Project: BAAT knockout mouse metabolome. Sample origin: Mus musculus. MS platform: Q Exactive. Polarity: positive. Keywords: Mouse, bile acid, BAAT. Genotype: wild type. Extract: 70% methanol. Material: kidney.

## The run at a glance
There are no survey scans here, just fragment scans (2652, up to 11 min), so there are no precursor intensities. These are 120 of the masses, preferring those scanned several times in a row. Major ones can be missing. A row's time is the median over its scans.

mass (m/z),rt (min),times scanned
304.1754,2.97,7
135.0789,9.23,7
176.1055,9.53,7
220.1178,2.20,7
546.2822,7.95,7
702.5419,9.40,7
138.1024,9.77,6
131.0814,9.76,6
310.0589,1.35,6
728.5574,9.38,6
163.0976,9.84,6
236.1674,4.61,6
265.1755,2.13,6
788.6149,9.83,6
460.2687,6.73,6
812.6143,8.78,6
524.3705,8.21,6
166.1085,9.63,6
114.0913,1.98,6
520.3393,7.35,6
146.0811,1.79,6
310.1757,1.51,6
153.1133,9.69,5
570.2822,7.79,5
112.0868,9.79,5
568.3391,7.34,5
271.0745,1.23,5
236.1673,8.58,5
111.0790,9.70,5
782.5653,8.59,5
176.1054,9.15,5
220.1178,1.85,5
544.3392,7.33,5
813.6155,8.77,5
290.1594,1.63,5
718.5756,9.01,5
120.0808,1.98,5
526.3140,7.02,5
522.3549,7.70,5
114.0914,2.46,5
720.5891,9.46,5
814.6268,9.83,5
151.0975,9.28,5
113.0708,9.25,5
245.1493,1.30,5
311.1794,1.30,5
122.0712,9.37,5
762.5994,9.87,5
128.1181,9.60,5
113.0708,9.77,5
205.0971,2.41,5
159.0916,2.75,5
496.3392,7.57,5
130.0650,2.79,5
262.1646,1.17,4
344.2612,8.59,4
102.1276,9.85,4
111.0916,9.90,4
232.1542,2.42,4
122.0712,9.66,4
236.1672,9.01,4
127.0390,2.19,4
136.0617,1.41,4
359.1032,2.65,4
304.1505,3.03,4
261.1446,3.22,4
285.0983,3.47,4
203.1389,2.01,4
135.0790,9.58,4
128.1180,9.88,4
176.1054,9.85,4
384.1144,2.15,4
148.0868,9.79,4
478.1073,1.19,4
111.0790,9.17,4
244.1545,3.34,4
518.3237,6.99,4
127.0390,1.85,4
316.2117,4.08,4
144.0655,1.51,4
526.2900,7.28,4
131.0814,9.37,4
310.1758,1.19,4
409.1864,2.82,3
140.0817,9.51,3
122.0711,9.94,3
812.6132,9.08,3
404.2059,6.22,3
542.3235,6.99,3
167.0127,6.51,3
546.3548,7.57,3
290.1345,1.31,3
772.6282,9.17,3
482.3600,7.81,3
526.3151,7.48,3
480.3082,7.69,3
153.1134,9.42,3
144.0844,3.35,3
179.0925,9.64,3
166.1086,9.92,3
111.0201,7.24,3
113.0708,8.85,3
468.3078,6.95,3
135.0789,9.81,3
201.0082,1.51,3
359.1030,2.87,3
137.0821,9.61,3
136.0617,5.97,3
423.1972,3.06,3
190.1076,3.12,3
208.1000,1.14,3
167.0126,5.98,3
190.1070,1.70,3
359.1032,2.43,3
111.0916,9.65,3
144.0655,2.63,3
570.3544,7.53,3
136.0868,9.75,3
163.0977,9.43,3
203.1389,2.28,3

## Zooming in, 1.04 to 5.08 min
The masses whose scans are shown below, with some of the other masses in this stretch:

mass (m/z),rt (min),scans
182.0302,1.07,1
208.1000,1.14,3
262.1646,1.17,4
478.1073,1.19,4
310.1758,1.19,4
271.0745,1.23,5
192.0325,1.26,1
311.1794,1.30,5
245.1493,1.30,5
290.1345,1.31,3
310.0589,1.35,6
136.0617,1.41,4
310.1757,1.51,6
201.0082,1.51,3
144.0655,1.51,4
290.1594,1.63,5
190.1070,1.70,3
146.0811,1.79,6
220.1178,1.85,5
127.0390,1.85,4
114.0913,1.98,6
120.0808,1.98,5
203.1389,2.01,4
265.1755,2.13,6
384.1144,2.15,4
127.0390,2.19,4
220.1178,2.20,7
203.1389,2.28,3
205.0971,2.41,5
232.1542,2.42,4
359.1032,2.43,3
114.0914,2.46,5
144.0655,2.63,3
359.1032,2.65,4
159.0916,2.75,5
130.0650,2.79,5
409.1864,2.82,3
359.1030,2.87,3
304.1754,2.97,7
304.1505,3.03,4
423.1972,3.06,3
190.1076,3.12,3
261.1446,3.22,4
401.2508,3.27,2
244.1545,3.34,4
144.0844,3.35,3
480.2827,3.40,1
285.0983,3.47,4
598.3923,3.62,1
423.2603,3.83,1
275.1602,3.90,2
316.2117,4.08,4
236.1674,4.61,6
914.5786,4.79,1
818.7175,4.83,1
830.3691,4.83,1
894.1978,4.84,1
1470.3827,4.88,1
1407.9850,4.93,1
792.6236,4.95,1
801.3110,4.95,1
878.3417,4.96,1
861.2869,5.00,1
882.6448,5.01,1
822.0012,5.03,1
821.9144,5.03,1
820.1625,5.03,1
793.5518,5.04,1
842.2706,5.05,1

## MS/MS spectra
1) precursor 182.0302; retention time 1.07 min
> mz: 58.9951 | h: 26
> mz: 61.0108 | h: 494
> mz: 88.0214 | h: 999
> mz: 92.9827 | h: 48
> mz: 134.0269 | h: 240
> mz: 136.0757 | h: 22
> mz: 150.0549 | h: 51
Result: C5H12NO2S2+; most likely C5H11NO2S2 as [M+H]+. No structure assigned.
Structure candidates for C5H11NO2S2 [M+H]+, most likely first: CSCSCC(N)C(=O)O 0.33; CSCNC(CS)C(=O)O (in silico) 0.14; something else 0.53

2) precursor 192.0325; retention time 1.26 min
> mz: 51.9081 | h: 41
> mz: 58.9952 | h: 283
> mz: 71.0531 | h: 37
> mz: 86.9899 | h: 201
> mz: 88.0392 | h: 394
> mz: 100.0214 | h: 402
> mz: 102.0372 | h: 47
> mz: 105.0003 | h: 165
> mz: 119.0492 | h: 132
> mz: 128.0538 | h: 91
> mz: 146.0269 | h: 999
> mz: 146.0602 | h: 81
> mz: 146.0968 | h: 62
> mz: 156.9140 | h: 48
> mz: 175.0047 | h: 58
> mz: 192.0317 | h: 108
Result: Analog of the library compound (O=C(O)CC(NCCS)C(=O)O); mass difference -2.0157, -H2. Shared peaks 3, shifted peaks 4. Formula C6H9NO4S, [M+H]+. Probably two fewer hydrogens (one more ring or double bond); the site is not known. The link is tentative.

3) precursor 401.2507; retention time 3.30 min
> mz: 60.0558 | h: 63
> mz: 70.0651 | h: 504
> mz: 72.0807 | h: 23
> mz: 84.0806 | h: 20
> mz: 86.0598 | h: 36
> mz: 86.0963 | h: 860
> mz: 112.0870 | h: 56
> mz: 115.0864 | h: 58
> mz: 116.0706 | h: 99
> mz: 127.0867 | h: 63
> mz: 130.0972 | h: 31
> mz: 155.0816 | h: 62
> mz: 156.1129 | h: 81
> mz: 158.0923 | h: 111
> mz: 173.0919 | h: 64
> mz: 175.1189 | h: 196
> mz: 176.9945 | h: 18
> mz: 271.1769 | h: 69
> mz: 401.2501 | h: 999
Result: Ion formula probably C17H33N6O5+.

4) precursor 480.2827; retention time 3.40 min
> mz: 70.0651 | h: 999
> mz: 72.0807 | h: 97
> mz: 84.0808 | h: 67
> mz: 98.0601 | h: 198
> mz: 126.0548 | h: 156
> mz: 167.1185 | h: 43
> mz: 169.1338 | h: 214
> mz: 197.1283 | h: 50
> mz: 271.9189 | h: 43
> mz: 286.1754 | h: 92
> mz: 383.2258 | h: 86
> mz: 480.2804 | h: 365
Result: C23H38N5O6+; most likely C23H37N5O6 as [M+H]+. No structure assigned. Class: Polypeptides.
Structure candidates for C23H37N5O6 [M+H]+, most likely first: CC(NC(=O)C(NC(=O)C1CCCN1C(=O)C1CCCN1C(=O)C1CCCN1)C(C)C)C(=O)O (in silico) 0.16; something else 0.84

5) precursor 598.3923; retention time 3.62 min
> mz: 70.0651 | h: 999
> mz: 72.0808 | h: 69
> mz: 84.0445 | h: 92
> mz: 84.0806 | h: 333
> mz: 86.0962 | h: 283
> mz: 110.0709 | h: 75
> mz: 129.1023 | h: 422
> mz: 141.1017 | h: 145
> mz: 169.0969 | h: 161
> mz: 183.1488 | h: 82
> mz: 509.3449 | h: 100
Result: C28H52N7O7+; most likely C28H51N7O7 as [M+H]+. No structure assigned.

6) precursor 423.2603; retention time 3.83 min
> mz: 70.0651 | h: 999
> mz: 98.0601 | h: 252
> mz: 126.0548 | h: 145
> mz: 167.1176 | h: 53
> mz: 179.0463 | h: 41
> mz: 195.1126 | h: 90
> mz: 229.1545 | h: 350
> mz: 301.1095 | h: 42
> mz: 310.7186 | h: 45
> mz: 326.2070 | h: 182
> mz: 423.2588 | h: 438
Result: C21H35N4O5+; most likely C21H34N4O5 as [M+H]+. No structure assigned.
Structure candidates for C21H34N4O5 [M+H]+, most likely first: CC(C)CC(NC(=O)C1CCCN1C(=O)C1CCCN1C(=O)C1CCCN1)C(=O)O (in silico) 0.09; CCC(C)C(NC(=O)C1CCCN1C(=O)C1CCCN1C(=O)C1CCCN1)C(=O)O (in silico) 0.09; something else 0.82

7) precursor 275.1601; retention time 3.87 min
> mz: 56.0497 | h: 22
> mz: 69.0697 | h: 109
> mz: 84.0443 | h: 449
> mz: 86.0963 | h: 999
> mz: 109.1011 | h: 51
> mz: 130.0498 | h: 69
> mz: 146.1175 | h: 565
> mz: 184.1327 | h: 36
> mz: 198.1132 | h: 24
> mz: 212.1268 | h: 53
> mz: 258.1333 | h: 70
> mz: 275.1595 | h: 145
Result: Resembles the [M+H]+ spectrum of gamma-Glutamylleucine (CC(C)CC(NC(=O)CCC(N)C(=O)O)C(=O)O, m/z 261.1445); the precursor differs by +CH2. 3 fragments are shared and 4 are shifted. Likely C12H22N2O5, observed as [M+H]+. Reads as one more CH2 (methylated form or homolog).

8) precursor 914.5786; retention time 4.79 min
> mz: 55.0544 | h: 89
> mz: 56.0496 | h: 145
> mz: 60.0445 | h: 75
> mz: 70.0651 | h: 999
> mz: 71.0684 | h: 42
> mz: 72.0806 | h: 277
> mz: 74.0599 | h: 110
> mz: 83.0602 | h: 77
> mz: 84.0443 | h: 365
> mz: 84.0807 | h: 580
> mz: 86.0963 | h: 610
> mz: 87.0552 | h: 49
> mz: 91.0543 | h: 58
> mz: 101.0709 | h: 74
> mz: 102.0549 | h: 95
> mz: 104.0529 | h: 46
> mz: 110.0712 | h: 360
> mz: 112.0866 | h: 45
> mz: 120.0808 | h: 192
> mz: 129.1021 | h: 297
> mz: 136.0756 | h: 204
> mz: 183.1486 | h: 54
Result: Low-mass fragments fit 110.0712 C5H8N3+, 86.0963 C5H12N+, 84.0807 C5H10N+, 84.0443 C4H6NO+, 70.0651 C4H8N+.

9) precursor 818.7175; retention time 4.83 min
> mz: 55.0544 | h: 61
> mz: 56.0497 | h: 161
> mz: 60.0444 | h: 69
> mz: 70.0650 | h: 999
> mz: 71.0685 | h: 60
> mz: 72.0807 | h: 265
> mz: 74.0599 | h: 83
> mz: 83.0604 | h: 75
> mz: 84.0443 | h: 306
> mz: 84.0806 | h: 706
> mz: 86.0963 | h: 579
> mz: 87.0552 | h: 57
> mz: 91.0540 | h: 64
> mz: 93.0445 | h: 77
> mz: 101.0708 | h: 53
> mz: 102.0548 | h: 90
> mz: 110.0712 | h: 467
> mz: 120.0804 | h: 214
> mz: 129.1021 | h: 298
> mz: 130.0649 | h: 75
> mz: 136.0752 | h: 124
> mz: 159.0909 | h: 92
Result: Low-mass fragments fit 110.0712 C5H8N3+, 86.0963 C5H12N+, 84.0806 C5H10N+, 84.0443 C4H6NO+, 70.0650 C4H8N+.

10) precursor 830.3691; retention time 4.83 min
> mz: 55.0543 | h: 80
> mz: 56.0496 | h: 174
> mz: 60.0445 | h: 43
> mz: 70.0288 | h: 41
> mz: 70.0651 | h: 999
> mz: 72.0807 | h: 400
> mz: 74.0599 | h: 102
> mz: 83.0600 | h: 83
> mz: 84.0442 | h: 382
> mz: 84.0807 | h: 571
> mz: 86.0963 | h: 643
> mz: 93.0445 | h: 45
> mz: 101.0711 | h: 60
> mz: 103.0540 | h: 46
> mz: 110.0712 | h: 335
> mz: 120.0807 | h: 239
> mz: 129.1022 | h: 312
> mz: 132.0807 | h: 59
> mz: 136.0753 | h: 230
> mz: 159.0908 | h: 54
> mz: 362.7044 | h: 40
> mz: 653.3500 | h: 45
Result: Low-mass fragments fit 86.0963 C5H12N+, 84.0807 C5H10N+, 84.0442 C4H6NO+, 72.0807 C4H10N+, 70.0651 C4H8N+.

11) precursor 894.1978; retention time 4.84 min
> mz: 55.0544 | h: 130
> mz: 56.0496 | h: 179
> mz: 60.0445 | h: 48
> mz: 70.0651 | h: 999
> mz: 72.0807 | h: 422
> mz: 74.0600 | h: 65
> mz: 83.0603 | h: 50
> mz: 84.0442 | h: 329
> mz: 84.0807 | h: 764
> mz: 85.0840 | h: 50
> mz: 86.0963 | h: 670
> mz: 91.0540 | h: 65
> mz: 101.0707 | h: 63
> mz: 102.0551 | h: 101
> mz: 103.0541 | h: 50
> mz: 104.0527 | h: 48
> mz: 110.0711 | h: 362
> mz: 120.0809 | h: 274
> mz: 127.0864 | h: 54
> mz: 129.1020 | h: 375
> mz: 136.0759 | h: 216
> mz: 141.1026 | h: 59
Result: Low-mass fragments fit 129.1020 C6H13N2O+, 86.0963 C5H12N+, 84.0807 C5H10N+, 72.0807 C4H10N+, 70.0651 C4H8N+.

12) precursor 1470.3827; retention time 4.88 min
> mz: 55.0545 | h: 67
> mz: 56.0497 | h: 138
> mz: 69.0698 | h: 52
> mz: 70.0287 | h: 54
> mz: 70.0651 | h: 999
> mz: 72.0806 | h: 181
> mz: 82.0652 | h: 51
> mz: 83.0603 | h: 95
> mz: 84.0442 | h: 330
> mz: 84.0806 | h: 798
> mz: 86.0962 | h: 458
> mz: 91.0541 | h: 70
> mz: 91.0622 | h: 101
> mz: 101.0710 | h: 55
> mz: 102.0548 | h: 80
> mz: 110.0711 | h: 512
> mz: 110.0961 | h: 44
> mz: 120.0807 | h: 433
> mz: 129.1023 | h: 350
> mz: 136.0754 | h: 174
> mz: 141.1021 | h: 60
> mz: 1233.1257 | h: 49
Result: Low-mass fragments fit 120.0807 C8H10N+, 110.0711 C5H8N3+, 86.0962 C5H12N+, 84.0806 C5H10N+, 70.0651 C4H8N+.

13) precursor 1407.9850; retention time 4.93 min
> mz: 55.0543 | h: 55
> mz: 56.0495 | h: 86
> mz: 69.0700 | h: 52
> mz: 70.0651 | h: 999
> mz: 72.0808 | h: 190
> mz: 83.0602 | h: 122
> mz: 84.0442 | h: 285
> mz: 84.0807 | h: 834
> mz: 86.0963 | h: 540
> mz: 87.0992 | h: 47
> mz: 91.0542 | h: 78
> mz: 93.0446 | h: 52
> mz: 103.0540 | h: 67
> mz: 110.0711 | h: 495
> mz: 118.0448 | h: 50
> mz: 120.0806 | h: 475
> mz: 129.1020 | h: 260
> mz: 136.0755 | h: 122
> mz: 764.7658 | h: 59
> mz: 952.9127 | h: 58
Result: Low-mass fragments fit 120.0806 C8H10N+, 110.0711 C5H8N3+, 86.0963 C5H12N+, 84.0807 C5H10N+, 70.0651 C4H8N+.

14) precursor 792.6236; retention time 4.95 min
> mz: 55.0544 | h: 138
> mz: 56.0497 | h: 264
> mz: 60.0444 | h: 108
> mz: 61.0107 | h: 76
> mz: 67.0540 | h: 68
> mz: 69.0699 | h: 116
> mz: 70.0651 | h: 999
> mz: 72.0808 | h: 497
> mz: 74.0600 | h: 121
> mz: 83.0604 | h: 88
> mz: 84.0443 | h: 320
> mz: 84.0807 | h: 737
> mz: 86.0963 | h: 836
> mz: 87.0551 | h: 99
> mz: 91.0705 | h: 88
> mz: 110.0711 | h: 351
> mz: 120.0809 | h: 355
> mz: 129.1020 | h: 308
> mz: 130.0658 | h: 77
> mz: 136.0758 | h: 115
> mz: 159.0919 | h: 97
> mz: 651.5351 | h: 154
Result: Low-mass fragments fit 120.0809 C8H10N+, 86.0963 C5H12N+, 84.0807 C5H10N+, 72.0808 C4H10N+, 70.0651 C4H8N+.

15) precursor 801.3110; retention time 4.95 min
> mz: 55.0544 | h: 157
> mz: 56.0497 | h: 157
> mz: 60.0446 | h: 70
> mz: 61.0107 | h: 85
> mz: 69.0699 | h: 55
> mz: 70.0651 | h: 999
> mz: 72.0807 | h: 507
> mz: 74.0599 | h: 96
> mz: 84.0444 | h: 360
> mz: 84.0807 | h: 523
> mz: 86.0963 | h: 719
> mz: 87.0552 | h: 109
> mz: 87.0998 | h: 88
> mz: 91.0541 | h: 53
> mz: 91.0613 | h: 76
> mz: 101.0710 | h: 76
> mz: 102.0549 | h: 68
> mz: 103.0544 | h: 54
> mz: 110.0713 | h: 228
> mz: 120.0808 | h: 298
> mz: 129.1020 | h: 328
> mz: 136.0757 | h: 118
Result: Low-mass fragments fit 86.0963 C5H12N+, 84.0807 C5H10N+, 84.0444 C4H6NO+, 72.0807 C4H10N+, 70.0651 C4H8N+.

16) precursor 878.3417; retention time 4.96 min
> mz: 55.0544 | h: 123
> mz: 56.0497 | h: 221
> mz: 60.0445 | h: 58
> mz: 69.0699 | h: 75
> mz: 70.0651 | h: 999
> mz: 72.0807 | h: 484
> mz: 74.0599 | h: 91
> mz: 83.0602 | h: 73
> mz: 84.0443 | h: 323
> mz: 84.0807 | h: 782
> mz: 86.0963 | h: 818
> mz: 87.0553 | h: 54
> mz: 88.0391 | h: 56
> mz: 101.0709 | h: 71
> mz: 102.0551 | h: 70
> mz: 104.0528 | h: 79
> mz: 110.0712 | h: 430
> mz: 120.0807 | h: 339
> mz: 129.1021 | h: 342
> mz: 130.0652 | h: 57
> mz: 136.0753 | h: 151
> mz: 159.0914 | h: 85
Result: Low-mass fragments fit 110.0712 C5H8N3+, 86.0963 C5H12N+, 84.0807 C5H10N+, 72.0807 C4H10N+, 70.0651 C4H8N+.

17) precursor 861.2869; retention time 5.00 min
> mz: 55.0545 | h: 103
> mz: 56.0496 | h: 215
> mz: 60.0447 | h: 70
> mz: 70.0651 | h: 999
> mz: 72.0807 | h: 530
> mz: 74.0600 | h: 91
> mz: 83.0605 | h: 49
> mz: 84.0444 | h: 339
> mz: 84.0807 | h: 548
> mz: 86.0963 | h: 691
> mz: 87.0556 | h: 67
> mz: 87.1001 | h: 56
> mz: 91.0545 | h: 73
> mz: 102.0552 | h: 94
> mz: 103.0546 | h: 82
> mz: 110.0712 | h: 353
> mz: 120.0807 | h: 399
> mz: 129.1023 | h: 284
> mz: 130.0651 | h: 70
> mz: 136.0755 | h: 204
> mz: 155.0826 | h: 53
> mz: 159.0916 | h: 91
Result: Low-mass fragments fit 120.0807 C8H10N+, 86.0963 C5H12N+, 84.0807 C5H10N+, 72.0807 C4H10N+, 70.0651 C4H8N+.

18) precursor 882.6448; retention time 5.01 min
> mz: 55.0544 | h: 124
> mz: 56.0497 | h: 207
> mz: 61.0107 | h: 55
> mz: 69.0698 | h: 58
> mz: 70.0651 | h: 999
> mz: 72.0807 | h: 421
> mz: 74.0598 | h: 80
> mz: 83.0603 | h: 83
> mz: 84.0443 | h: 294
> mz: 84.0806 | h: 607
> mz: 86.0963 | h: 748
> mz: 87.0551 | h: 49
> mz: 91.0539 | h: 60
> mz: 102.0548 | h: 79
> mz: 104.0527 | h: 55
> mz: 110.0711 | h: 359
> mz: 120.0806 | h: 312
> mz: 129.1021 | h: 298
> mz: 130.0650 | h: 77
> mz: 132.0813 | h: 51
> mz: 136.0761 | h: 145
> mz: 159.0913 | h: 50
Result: Low-mass fragments fit 110.0711 C5H8N3+, 86.0963 C5H12N+, 84.0806 C5H10N+, 72.0807 C4H10N+, 70.0651 C4H8N+.

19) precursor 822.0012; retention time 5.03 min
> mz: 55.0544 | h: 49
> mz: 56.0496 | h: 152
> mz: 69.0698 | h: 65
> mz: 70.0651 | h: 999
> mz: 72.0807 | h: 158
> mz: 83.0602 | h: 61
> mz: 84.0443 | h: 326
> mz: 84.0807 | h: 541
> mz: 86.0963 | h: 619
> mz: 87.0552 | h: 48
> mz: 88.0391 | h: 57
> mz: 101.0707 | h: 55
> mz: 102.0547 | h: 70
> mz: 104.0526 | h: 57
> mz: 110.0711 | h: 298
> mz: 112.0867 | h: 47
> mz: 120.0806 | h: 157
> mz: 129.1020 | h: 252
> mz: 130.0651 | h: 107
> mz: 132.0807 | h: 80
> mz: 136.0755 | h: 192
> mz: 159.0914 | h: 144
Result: Low-mass fragments fit 110.0711 C5H8N3+, 86.0963 C5H12N+, 84.0807 C5H10N+, 84.0443 C4H6NO+, 70.0651 C4H8N+.

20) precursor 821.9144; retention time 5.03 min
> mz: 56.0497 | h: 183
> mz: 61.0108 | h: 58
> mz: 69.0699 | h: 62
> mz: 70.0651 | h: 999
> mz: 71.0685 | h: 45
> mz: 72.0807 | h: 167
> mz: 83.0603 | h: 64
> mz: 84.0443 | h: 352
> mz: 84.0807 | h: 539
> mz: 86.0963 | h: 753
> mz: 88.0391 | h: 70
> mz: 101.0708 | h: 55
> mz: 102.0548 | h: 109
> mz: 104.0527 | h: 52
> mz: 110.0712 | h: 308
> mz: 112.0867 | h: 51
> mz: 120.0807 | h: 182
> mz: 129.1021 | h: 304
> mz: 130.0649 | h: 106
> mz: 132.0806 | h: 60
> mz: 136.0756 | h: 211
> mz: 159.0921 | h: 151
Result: Low-mass fragments fit 110.0712 C5H8N3+, 86.0963 C5H12N+, 84.0807 C5H10N+, 84.0443 C4H6NO+, 70.0651 C4H8N+.

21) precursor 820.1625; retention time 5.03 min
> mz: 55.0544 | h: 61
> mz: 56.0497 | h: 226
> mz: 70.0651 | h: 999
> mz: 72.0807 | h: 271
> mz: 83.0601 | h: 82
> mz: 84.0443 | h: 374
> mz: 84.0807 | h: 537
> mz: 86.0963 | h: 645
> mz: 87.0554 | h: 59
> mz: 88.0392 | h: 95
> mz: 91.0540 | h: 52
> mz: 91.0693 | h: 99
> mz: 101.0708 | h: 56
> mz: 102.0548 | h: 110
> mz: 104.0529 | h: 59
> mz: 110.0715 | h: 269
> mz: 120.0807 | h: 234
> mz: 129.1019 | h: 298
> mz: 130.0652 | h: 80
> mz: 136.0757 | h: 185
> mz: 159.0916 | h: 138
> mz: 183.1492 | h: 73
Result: Low-mass fragments fit 129.1019 C6H13N2O+, 86.0963 C5H12N+, 84.0807 C5H10N+, 84.0443 C4H6NO+, 70.0651 C4H8N+.

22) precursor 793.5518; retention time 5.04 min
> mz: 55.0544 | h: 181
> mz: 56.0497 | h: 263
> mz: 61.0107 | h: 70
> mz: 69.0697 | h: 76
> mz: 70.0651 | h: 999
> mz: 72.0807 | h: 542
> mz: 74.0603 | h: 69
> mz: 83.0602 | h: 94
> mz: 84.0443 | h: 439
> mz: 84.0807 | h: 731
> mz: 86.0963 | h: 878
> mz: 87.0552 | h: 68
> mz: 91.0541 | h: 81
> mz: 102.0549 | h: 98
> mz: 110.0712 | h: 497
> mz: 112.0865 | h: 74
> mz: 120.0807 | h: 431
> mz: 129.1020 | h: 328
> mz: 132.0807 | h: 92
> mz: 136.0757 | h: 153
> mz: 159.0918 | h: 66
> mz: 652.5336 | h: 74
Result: Low-mass fragments fit 110.0712 C5H8N3+, 86.0963 C5H12N+, 84.0807 C5H10N+, 72.0807 C4H10N+, 70.0651 C4H8N+.

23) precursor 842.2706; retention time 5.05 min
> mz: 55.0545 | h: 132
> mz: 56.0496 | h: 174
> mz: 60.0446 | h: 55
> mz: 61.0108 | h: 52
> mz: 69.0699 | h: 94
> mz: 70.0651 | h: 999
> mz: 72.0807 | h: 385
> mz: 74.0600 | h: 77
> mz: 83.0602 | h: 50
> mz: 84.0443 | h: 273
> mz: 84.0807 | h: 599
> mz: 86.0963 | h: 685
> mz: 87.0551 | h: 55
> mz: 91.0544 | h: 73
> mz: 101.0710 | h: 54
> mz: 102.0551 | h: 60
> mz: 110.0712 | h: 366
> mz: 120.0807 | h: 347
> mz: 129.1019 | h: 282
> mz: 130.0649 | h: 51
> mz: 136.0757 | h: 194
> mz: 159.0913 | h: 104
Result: Low-mass fragments fit 110.0712 C5H8N3+, 86.0963 C5H12N+, 84.0807 C5H10N+, 72.0807 C4H10N+, 70.0651 C4H8N+.

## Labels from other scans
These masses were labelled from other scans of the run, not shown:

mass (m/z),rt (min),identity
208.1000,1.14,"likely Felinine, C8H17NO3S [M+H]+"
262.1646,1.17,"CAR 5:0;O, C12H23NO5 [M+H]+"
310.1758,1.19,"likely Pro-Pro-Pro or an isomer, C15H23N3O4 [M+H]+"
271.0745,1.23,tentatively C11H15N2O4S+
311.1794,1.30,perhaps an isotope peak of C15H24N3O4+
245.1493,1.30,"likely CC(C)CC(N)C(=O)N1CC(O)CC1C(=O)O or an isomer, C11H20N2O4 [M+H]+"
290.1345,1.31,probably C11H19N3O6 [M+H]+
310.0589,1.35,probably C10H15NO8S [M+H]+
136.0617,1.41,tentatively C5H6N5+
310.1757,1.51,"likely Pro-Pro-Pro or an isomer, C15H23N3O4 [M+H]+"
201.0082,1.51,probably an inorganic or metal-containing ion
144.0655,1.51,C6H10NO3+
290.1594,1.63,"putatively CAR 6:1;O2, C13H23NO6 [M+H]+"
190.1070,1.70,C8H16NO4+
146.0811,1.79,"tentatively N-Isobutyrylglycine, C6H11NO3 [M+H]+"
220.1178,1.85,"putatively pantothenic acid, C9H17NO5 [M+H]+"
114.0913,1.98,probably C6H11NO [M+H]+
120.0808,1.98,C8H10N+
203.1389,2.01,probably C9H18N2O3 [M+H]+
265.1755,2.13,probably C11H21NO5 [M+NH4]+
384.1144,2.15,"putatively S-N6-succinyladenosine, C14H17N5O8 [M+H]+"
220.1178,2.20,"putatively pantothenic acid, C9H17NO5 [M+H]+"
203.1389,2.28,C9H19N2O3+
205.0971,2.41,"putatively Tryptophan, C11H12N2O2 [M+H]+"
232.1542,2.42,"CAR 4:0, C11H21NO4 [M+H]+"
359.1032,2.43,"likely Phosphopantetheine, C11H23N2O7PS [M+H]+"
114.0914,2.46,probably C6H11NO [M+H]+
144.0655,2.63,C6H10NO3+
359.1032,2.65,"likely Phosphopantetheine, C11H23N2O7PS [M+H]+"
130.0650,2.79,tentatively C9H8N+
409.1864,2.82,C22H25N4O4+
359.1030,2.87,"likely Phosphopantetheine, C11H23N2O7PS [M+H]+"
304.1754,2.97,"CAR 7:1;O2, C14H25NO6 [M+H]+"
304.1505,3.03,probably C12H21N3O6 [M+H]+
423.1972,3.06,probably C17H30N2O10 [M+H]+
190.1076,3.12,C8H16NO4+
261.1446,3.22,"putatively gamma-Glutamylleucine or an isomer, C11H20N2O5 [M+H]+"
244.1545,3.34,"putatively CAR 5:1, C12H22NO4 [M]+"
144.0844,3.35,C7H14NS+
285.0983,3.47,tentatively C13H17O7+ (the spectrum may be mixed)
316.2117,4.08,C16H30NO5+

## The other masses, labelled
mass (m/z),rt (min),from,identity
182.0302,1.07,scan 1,probably C5H11NO2S2 [M+H]+
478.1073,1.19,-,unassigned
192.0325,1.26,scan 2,probably C6H9NO4S [M+H]+
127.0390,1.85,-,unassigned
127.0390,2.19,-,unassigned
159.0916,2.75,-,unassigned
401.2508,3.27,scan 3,tentatively C17H33N6O5+
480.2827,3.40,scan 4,probably C23H37N5O6 [M+H]+
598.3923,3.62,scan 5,probably C28H51N7O7 [M+H]+
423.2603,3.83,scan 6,probably C21H34N4O5 [M+H]+
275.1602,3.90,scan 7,probably C12H22N2O5 [M+H]+
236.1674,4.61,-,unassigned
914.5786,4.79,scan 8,unassigned
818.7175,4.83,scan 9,unassigned
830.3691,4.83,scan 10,unassigned
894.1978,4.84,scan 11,unassigned
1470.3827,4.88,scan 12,unassigned
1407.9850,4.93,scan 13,unassigned
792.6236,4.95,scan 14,unassigned
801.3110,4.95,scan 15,unassigned
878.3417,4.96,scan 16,unassigned
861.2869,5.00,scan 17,unassigned
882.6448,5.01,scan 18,unassigned
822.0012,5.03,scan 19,unassigned
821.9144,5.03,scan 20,unassigned
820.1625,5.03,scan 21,unassigned
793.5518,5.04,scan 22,unassigned
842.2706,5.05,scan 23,unassigned